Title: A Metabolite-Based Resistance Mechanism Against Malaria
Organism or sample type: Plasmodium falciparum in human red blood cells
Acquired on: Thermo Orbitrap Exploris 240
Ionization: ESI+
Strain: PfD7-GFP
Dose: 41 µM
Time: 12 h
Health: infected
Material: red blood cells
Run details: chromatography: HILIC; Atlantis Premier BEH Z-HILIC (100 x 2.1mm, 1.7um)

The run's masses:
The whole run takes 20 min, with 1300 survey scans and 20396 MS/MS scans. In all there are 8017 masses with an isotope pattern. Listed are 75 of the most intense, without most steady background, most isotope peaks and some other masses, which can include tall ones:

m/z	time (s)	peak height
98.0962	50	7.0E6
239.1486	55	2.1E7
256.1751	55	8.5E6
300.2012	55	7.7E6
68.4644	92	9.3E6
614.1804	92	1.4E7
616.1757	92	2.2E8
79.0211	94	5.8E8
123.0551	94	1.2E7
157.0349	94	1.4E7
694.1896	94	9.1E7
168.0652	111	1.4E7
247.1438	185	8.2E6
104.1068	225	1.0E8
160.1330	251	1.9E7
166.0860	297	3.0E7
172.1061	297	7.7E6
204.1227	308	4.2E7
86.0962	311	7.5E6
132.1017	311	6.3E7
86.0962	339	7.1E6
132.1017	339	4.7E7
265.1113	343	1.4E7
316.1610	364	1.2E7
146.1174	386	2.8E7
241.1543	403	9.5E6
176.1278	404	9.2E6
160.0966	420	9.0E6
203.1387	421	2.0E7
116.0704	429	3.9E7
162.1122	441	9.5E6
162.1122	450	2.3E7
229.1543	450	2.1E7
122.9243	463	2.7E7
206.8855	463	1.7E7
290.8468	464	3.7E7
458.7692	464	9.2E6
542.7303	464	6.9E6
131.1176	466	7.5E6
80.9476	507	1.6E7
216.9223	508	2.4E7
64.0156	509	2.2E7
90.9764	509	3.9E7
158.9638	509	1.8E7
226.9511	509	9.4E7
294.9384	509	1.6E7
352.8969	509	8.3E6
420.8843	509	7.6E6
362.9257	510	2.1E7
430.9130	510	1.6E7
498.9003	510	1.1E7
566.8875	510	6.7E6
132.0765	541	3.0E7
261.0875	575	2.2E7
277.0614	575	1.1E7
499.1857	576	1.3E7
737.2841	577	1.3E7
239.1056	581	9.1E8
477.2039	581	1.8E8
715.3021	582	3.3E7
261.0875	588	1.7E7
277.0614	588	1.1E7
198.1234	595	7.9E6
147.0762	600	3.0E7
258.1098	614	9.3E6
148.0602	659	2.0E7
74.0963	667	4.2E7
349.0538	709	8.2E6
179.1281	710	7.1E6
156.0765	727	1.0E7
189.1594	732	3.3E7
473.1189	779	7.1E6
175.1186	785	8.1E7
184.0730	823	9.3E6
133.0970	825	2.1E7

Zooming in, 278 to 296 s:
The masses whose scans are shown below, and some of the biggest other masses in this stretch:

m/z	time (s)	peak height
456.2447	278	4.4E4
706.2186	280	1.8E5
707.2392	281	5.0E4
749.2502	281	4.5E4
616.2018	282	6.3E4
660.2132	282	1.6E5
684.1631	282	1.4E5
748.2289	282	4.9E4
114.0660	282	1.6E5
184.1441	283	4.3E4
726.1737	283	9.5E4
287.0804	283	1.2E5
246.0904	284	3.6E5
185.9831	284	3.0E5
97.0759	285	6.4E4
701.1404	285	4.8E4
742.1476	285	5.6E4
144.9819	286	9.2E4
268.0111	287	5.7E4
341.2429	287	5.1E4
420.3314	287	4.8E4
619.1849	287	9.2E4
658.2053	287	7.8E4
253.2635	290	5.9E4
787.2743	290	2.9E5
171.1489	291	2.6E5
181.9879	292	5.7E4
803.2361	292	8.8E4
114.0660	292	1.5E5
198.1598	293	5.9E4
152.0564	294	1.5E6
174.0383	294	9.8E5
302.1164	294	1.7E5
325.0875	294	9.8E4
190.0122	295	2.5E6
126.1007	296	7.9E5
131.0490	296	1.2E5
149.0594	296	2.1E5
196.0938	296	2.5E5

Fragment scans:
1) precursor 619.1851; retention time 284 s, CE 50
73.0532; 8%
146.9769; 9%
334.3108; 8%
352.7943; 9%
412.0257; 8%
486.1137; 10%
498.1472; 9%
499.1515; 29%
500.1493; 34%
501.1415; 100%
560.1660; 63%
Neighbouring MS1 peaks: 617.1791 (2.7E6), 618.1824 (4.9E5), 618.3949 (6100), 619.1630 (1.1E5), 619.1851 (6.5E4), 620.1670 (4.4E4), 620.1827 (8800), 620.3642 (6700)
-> Unknown. The spectrum may be mixed.

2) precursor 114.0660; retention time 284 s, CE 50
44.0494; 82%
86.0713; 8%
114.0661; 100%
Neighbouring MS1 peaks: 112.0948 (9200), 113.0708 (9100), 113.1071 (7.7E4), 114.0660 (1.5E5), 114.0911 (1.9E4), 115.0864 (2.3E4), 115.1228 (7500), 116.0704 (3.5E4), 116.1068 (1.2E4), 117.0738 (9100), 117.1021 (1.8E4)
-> Likely Creatinine, CN1CC(=O)NC1=N (C4H7N3O, [M+H]+).
Possible structures for C4H7N3O [M+H]+ (probability): Creatinine, CN1CC(=O)NC1=N (0.85) | not listed (0.15)
Assigned peaks: 114.0661 precursor | 86.0713 C3H8N3+ loss of CO | 44.0494 C2H6N+ loss of C2H2N2O

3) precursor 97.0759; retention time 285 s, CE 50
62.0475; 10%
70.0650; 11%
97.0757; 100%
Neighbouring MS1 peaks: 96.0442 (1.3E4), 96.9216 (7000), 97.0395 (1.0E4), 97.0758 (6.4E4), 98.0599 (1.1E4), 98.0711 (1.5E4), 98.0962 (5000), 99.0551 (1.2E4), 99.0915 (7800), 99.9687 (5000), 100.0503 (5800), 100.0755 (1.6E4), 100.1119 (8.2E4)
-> Composition C5H9N2+; not identified further.
Assigned peaks: 97.0757 precursor | 70.0650 C4H8N+ loss of HCN

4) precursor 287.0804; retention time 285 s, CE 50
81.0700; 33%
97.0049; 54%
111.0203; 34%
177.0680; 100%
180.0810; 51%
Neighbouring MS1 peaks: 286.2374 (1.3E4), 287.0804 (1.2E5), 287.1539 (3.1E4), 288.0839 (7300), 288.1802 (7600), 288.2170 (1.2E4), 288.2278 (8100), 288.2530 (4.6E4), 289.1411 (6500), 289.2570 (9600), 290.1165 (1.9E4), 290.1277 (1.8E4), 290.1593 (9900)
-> Ion formula probably C9H21O6P2+.
Possible structures for C9H20O6P2 [M+H]+ (probability): CCC1(COP(C)(=O)OC)COP(C)(=O)OC1 (0.38) | not listed (0.62)
Assigned peaks: 177.0680 C7H14O3P+ | 111.0203 C2H8O3P+ | 97.0049 CH6O3P+ | 81.0700 C6H9+

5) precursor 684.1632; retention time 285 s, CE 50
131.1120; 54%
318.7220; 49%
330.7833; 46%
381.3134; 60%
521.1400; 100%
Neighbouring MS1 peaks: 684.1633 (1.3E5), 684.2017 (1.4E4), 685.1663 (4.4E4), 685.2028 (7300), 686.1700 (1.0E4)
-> Likely siloxane background ion. A better scan would help confirm this.

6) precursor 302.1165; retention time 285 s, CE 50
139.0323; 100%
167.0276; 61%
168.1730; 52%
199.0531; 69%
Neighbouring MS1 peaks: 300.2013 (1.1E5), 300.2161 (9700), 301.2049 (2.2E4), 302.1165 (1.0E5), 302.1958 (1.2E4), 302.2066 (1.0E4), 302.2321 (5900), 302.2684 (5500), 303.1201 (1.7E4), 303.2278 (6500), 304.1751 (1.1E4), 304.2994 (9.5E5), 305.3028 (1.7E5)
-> Ion formula probably C12H20N3O4S+.
Assigned peaks: 199.0531 C8H11N2O2S+ | 167.0276 C7H7N2OS+ | 139.0323 C6H7N2S+

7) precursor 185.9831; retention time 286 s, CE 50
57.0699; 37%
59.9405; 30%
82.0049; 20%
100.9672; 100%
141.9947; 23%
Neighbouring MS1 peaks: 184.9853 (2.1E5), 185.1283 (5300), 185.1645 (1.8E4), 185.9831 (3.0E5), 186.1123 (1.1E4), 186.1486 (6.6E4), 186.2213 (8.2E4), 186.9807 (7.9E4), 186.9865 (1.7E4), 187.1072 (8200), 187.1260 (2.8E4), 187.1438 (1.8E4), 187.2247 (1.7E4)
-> Likely inorganic or metal-containing ion. A better scan would help confirm this.

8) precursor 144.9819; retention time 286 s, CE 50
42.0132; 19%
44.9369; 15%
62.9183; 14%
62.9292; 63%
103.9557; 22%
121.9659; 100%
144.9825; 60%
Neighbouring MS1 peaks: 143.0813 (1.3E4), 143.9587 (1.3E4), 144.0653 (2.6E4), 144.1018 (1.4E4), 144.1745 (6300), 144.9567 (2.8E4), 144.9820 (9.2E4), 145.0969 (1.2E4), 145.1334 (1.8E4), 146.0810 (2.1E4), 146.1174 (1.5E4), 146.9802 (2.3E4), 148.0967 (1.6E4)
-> Likely inorganic or metal-containing ion. A better scan would help confirm this.

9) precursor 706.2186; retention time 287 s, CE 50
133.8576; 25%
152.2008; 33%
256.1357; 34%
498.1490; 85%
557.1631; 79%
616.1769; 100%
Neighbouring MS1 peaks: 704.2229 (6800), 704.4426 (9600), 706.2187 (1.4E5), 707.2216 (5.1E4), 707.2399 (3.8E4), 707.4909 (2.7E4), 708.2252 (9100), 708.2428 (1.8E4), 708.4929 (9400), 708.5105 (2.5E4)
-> Formula candidates: C37H37N3NaO8S+, score 0.14.

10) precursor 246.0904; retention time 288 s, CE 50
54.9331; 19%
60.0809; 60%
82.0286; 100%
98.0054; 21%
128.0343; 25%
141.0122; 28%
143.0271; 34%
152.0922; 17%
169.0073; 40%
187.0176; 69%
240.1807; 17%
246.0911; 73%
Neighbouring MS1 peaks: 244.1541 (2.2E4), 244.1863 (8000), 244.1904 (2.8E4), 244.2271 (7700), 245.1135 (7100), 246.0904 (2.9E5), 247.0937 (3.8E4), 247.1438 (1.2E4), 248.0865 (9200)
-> Composition C9H16N3O3S+; not identified further. Class: Carboxylic acids and derivatives.
Possible structures for C9H15N3O3S [M+H]+ (probability): C[N+](C)(C)C(CC1NC(=S)NC1=O)C(=O)[O-] (in silico) (0.08) | C[N+](C)(C)C(C(=O)[O-])C(O)c1c[nH]c(=S)[nH]1 (0.06) | not listed (0.86)
Assigned peaks: 246.0911 precursor | 187.0176 C6H7N2O3S+ loss of C3H9N | 169.0073 C6H5N2O2S+ | 143.0271 C5H7N2OS+ | 141.0122 C5H5N2OS+ | 128.0343 C5H6NO3+ | 98.0054 C4H4NS+ | 82.0286 C4H4NO+ | 60.0809 C3H10N+

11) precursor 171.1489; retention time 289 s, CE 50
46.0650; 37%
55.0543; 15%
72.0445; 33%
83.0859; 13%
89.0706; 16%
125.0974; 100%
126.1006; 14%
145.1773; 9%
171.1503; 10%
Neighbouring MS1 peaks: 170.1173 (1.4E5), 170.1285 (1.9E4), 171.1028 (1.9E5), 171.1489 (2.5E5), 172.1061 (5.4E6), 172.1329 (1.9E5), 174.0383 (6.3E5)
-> C9H19N2O+; most likely C9H18N2O as [M+H]+. No structure assigned. Class: Organic carbonic acids and derivatives.
Possible structures for C9H18N2O [M+H]+ (probability): 3-Cyclohexyl-1,1-dimethylurea, CN(C)C(=O)NC1CCCCC1 (0.34) | not listed (0.66)
Assigned peaks: 171.1503 precursor | 89.0706 C3H9N2O+ loss of C6H10 | 83.0859 C6H11+ loss of C3H8N2O | 72.0445 C3H6NO+ loss of C6H13N | 55.0543 C4H7+ | 46.0650 C2H8N+

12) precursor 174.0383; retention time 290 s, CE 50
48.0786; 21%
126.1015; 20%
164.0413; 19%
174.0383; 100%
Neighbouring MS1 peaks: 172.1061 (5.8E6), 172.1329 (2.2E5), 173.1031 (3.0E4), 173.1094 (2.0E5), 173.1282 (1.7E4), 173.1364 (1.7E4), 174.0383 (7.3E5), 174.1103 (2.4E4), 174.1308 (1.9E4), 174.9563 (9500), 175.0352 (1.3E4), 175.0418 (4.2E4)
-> Composition C5H5N5NaO+; not identified further. This ion alone may not settle the call.

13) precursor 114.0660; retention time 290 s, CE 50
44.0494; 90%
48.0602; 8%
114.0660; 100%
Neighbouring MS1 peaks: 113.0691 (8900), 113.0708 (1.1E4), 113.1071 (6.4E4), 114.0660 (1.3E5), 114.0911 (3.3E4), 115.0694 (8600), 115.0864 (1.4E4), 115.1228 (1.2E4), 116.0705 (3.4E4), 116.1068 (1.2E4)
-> C4H8N3O+; most likely C4H7N3O as [M+H]+. No structure assigned. A better scan would help confirm this.
Possible structures for C4H7N3O [M+H]+ (probability): Creatinine, CN1CC(=O)NC1=N (0.33) | not listed (0.67)
Assigned peaks: 114.0660 precursor | 44.0494 C2H6N+ loss of C2H2N2O

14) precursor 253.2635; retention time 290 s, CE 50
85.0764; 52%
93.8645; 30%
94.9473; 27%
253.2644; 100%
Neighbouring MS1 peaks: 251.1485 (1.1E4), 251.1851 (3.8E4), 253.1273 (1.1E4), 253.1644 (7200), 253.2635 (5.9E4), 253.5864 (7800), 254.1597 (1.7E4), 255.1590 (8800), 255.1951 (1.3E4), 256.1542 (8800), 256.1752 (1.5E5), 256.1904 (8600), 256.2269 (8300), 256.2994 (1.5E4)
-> Ion formula probably C16H33N2+.

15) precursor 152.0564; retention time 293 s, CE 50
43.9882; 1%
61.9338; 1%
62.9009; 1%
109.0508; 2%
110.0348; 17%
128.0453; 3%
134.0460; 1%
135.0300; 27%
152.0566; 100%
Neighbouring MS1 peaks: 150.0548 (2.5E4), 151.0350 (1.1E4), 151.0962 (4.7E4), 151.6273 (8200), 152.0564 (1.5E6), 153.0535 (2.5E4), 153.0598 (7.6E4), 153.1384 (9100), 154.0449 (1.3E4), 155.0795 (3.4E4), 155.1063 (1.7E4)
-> Comes out with scan 12, and together they fit one molecule, C5H5N5O, as [M+Na]+ there and [M+H]+ here. Neutral formula C5H5N5O ([M+H]+); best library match guanine, SMILES Nc1nc(O)c2[nH]cnc2n1. Compound class: Organoheterocyclic compounds > Imidazopyrimidines.
Assigned peaks: 152.0566 precursor | 135.0300 C5H3N4O+ loss of NH3 | 134.0460 C5H4N5+ loss of H2O | 110.0348 C4H4N3O+ loss of CH2N2 | 109.0508 C4H5N4+ loss of HNCO

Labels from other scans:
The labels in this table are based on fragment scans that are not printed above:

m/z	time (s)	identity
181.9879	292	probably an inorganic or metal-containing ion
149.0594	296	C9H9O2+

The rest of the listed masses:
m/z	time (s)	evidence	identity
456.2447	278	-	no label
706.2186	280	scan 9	no label
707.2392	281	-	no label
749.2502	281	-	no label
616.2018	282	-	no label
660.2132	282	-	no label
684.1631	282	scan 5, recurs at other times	probably a siloxane background ion (perhaps background, or a peak's tail)
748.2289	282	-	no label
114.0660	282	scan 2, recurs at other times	likely Creatinine, C4H7N3O [M+H]+ (perhaps background, or a peak's tail)
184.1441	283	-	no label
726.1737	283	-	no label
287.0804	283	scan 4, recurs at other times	tentatively C9H21O6P2+ (perhaps background, or a peak's tail)
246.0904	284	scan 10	C9H16N3O3S+
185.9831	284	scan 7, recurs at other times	probably an inorganic or metal-containing ion (perhaps background, or a peak's tail)
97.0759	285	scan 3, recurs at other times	C5H9N2+ (perhaps background, or a peak's tail)
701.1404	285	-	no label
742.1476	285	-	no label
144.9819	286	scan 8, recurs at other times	probably an inorganic or metal-containing ion (perhaps background, or a peak's tail)
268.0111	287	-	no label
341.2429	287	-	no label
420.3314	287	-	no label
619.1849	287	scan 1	no label
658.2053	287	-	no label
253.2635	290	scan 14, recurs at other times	tentatively C16H33N2+ (perhaps background, or a peak's tail)
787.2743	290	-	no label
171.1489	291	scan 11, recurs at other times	probably C9H18N2O [M+H]+ (perhaps background, or a peak's tail)
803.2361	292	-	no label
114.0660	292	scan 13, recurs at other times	probably C4H7N3O [M+H]+ (perhaps background, or a peak's tail)
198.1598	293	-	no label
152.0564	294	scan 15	putatively guanine, C5H5N5O [M+H]+
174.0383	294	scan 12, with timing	probably [M+Na]+ of the molecule that gives 152.0564 (putatively guanine)
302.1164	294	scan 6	tentatively C12H20N3O4S+
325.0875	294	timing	probably [2M+Na]+ of the molecule that gives 152.0564 (putatively guanine)
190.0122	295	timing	probably [M+K]+ of the molecule that gives 152.0564 (putatively guanine)
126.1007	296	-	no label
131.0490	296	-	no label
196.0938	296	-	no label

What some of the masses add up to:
- At 294 s, 4 masses probably come from one molecule, putatively guanine (C5H5N5O): 152.0564 [M+H]+, 174.0383 [M+Na]+, 190.0122 [M+K]+ and 325.0875 [2M+Na]+.